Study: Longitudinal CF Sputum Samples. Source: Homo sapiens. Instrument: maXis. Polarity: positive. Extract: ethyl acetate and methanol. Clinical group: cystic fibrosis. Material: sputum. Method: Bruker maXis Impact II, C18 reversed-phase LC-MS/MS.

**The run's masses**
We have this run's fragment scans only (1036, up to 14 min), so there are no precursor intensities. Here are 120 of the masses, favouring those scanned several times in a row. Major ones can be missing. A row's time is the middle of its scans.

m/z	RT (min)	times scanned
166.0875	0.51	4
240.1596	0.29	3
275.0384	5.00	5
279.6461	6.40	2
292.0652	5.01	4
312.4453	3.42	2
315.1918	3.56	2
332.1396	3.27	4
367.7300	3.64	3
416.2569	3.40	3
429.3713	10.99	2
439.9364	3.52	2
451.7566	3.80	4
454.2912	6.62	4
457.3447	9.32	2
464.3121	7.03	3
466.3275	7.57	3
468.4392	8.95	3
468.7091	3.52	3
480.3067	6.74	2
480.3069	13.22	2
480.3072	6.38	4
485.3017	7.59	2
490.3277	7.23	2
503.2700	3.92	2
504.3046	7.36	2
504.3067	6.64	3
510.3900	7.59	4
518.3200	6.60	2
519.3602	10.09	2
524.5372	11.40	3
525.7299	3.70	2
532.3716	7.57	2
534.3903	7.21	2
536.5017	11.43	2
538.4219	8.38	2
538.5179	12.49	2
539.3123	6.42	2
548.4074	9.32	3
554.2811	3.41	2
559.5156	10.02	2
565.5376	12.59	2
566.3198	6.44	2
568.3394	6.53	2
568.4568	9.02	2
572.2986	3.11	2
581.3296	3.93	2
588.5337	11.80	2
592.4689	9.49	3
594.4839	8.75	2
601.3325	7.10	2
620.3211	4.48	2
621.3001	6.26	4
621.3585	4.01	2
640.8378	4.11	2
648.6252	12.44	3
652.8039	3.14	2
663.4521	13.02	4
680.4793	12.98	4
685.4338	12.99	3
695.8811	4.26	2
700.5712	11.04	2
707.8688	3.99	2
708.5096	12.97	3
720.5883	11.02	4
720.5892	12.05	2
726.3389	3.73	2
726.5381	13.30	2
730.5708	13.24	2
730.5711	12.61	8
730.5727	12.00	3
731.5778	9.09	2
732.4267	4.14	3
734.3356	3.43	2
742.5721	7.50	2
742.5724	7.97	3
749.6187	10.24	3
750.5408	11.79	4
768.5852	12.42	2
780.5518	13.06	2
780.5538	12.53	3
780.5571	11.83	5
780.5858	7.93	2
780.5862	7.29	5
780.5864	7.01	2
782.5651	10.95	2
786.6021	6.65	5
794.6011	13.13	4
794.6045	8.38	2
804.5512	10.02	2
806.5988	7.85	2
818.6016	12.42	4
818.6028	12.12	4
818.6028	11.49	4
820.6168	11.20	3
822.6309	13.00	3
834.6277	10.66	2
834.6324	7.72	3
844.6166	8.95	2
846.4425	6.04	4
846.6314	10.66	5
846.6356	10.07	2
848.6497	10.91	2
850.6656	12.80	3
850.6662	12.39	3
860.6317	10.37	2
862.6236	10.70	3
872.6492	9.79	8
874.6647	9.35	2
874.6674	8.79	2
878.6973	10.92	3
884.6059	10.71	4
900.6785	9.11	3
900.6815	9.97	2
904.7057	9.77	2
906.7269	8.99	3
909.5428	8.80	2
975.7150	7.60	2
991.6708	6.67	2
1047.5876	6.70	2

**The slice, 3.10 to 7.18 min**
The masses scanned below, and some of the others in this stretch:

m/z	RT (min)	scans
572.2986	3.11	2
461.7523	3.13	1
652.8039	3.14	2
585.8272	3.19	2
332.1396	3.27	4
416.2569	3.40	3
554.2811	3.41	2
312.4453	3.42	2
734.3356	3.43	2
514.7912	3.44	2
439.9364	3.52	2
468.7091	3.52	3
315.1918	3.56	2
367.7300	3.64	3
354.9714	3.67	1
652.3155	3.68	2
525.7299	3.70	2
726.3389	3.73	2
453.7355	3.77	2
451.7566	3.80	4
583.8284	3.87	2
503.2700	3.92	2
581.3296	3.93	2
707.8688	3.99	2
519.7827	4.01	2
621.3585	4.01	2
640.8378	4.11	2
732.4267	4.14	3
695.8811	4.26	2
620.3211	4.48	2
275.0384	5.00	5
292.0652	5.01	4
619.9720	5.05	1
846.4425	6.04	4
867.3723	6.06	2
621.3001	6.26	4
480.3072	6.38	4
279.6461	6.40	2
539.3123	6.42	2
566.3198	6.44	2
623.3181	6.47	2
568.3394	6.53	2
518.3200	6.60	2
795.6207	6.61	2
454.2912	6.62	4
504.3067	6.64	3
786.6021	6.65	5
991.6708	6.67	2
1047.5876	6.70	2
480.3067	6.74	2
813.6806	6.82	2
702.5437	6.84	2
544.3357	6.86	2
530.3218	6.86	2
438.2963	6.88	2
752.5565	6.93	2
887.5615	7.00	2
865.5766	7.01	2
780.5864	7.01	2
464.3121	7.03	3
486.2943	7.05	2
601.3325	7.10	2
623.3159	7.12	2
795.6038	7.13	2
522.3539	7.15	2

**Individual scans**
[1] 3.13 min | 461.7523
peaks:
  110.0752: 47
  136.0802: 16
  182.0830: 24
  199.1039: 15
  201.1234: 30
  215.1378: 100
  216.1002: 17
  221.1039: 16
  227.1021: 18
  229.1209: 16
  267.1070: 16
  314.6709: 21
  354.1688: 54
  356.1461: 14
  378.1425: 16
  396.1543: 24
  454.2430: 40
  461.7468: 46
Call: Unknown.

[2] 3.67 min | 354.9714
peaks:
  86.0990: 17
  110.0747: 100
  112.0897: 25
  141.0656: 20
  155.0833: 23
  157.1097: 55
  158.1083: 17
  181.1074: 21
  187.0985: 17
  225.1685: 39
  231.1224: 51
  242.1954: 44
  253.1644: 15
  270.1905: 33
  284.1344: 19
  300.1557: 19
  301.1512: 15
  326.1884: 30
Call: Unknown.

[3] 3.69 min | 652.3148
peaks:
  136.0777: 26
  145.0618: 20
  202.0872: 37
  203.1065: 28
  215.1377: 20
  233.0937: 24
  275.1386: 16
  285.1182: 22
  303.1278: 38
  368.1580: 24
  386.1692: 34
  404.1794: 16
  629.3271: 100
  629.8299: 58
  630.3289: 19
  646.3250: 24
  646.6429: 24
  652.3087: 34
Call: Small ions: 145.0618 C5H9N2O3+, 136.0777 C8H10NO+. Possible markers: 136.0777 (tyrosine immonium).

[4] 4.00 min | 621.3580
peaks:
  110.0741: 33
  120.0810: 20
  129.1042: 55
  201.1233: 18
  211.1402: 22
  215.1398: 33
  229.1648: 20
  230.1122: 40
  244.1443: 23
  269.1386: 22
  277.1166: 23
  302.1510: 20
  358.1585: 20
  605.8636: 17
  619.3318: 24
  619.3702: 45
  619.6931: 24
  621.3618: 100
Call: Small ions: 129.1042 C6H13N2O+.

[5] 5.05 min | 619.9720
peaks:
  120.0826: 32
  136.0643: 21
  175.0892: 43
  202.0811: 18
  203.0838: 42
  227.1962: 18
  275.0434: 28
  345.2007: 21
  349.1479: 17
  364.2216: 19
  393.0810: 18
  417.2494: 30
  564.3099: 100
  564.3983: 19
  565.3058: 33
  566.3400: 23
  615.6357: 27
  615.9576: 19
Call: Small ions: 120.0826 C8H10N+. Possible markers: 120.0826 (phenylalanine immonium).

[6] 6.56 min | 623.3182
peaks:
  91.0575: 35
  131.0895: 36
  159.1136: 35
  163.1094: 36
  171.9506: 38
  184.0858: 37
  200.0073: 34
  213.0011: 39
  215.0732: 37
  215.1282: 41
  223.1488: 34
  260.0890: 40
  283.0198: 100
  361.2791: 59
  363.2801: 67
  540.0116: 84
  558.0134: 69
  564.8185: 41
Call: Best ion formula, uncertain: C34H48NaO9+. This scan alone may not settle the call.

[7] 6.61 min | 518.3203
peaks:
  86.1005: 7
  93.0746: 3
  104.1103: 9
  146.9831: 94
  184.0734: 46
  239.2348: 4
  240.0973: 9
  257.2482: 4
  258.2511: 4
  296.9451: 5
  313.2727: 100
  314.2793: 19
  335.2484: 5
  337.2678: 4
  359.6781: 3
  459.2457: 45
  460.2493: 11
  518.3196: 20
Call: Composition C24H50NNaO7P+; not identified further. This scan alone may not settle the call.

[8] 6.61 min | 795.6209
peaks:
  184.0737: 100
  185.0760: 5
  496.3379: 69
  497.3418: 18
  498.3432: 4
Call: Best ion formula, uncertain: C42H88N2O9P+.

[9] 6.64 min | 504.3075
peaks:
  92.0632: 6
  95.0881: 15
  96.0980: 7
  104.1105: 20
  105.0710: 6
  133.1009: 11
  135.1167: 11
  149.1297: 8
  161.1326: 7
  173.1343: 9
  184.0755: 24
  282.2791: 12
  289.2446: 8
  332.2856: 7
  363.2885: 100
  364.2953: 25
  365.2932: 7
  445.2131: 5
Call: Composition C25H47NO7P+; not identified further.

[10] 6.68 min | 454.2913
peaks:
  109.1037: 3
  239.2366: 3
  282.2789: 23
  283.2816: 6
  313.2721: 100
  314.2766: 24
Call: Composition C21H45NO7P+; not identified further. This scan alone may not settle the call.

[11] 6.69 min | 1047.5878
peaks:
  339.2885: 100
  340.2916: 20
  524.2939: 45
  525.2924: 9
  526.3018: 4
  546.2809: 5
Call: Composition C48H93N2O18P2+; not identified further. Another ion of the same compound would help confirm this.

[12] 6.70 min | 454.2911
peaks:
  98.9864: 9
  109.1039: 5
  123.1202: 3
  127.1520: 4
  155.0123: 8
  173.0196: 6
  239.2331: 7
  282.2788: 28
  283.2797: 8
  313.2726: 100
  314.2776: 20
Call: Composition C21H45NO7P+; not identified further. This scan alone may not settle the call.

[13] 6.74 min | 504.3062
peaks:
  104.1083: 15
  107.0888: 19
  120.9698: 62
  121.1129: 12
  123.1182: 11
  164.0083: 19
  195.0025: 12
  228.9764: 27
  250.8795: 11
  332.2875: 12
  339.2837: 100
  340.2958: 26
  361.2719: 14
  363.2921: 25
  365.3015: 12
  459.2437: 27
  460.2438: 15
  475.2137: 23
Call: Composition C25H47NO7P+; not identified further. This scan alone may not settle the call.
Fragment ions: 363.2921 C23H39O3+; 123.1182 C9H15+; 120.9698 C2H2O4P+; 104.1083 C5H14NO+

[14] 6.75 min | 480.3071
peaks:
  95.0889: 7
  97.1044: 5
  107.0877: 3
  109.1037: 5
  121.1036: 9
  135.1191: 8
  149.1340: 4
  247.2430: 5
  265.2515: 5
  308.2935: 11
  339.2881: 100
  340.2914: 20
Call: Composition C23H47NO7P+; not identified further. This scan alone may not settle the call.

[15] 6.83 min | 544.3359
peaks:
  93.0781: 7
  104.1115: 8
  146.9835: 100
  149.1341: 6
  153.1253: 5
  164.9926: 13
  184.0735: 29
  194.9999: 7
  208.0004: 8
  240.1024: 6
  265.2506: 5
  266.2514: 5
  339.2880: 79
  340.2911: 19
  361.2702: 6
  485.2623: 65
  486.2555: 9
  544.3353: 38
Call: Ion C26H52NNaO7P+, likely [M+Na]+ of C26H52NO7P; structure open.

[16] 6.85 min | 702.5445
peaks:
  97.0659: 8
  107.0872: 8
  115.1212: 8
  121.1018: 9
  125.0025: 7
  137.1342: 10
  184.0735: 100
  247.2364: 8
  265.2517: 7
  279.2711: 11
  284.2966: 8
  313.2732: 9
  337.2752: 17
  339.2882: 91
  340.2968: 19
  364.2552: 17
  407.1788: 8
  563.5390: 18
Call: Composition C39H77NO7P+; not identified further. This scan alone may not settle the call.

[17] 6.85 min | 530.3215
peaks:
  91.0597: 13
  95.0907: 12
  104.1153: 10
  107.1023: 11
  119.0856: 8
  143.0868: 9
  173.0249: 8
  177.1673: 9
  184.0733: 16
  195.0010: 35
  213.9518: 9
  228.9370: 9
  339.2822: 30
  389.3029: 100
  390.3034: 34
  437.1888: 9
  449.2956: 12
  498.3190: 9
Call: Best ion formula, uncertain: C27H49NO7P+. Class: Glycerophospholipids.
Fragment ions: 143.0868 C11H11+

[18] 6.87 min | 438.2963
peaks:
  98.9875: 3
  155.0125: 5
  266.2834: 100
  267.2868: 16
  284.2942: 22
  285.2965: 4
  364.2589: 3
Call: Composition C21H45NO6P+; not identified further. Another ion of the same compound would help confirm this.

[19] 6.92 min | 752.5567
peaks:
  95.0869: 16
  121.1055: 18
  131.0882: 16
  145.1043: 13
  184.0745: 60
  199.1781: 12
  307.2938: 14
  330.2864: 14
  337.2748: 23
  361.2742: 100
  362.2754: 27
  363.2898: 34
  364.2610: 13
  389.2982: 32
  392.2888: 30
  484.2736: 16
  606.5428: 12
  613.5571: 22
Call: Composition C43H79NO7P+; not identified further.

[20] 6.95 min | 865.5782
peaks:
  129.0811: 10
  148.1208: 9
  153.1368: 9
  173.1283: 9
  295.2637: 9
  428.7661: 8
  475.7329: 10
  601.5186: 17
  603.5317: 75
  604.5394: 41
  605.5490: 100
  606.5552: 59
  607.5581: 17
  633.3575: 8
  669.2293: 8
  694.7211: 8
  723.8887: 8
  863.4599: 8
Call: Ion C45H86O13P+, likely [M+H]+ of C45H85O13P; structure open. Class: Glycerophospholipids.

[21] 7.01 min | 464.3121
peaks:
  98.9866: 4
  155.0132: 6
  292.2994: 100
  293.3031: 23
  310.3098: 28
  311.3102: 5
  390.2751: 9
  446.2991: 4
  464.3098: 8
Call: Composition C23H47NO6P+; not identified further. This scan alone may not settle the call.

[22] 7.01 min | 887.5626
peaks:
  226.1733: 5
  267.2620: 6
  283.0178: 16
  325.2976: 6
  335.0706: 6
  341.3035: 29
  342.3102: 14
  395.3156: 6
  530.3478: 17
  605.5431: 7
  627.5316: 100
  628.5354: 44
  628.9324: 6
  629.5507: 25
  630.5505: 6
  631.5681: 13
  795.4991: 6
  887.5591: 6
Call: Likely the lipid PI 38:4 (C47H83O13P, [M+H]+).
Fragment ions: 605.5431 C35H73O7+; 530.3478 C28H50O9+•; 335.0706 C16H16O6P+; 283.0178 C15H8O4P+

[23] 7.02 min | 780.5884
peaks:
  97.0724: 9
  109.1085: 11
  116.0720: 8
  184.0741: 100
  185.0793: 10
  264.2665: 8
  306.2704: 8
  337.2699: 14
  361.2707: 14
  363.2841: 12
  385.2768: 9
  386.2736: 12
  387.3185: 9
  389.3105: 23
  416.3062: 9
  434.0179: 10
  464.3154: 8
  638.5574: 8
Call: Best ion formula, uncertain: C45H83NO7P+. Class: Glycerophospholipids.
Fragment ions: 389.3105 C25H41O3+; 386.2736 C24H36NO3+; 116.0720 C5H10NO2+

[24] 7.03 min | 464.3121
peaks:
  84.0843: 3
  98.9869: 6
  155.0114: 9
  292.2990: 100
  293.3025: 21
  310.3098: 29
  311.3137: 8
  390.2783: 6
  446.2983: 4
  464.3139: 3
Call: Composition C23H47NO6P+; not identified further. This scan alone may not settle the call.

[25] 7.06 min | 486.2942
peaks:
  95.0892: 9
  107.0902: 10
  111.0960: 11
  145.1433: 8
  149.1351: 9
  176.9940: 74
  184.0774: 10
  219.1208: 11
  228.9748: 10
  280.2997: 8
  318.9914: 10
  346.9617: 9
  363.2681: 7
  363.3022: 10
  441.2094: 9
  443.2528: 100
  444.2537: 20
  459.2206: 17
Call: Best ion formula, uncertain: C23H46NNaO6P+.

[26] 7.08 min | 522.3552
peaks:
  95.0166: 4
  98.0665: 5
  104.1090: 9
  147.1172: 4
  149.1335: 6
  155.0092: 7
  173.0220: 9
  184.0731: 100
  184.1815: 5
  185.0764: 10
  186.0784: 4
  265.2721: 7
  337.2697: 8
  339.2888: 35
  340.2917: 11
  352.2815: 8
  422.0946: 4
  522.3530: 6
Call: Composition C26H53NO7P+; not identified further.

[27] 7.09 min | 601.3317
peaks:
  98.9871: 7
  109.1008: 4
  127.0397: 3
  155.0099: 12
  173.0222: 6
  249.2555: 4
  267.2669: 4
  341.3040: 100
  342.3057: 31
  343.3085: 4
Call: Best ion formula, uncertain: C27H54O12P+. This scan alone may not settle the call.

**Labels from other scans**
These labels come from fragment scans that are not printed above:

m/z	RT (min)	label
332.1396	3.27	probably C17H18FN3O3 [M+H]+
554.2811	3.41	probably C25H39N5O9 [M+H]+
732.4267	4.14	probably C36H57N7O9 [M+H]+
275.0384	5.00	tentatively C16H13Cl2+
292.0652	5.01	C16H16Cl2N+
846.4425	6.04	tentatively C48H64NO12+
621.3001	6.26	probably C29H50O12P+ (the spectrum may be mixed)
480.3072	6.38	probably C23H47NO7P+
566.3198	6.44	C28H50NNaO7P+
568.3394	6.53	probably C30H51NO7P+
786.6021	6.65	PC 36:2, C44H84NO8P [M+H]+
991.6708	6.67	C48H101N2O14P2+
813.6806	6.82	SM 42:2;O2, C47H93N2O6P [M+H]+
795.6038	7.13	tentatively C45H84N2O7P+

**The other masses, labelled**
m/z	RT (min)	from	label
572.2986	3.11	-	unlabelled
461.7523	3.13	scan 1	unlabelled
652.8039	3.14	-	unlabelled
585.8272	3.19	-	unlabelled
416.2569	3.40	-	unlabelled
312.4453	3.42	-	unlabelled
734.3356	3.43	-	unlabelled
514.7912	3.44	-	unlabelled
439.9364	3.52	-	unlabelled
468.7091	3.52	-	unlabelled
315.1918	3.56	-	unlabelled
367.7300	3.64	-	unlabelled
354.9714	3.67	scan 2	unlabelled
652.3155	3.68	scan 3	unlabelled
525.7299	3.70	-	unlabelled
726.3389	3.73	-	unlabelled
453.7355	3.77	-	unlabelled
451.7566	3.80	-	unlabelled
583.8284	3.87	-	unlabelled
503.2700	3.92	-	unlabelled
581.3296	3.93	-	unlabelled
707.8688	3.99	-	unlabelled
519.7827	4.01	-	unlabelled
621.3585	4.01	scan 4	unlabelled
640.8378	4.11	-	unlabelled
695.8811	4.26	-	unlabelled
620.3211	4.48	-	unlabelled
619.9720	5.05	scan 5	unlabelled
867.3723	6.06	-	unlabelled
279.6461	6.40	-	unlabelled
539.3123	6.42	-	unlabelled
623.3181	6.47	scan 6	tentatively C34H48NaO9+
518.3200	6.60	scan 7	probably C24H50NNaO7P+
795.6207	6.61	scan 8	tentatively C42H88N2O9P+
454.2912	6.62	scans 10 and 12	probably C21H45NO7P+
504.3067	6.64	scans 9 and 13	probably C25H47NO7P+
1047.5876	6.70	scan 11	probably C48H93N2O18P2+
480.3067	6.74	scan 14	probably C23H47NO7P+
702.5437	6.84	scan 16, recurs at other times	probably C39H77NO7P+ (perhaps background, or a peak's tail)
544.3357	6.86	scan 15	probably C26H52NO7P [M+Na]+
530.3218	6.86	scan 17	tentatively C27H49NO7P+
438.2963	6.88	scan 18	probably C21H45NO6P+
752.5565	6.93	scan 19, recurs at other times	probably C43H79NO7P+ (perhaps background, or a peak's tail)
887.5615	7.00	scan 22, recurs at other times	likely PI 38:4, C47H83O13P [M+H]+ (perhaps background, or a peak's tail)
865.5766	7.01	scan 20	probably C45H85O13P [M+H]+
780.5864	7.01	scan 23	tentatively C45H83NO7P+
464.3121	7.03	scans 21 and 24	probably C23H47NO6P+
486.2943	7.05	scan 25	tentatively C23H46NNaO6P+
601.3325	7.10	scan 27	tentatively C27H54O12P+
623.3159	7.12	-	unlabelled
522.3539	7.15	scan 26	probably C26H53NO7P+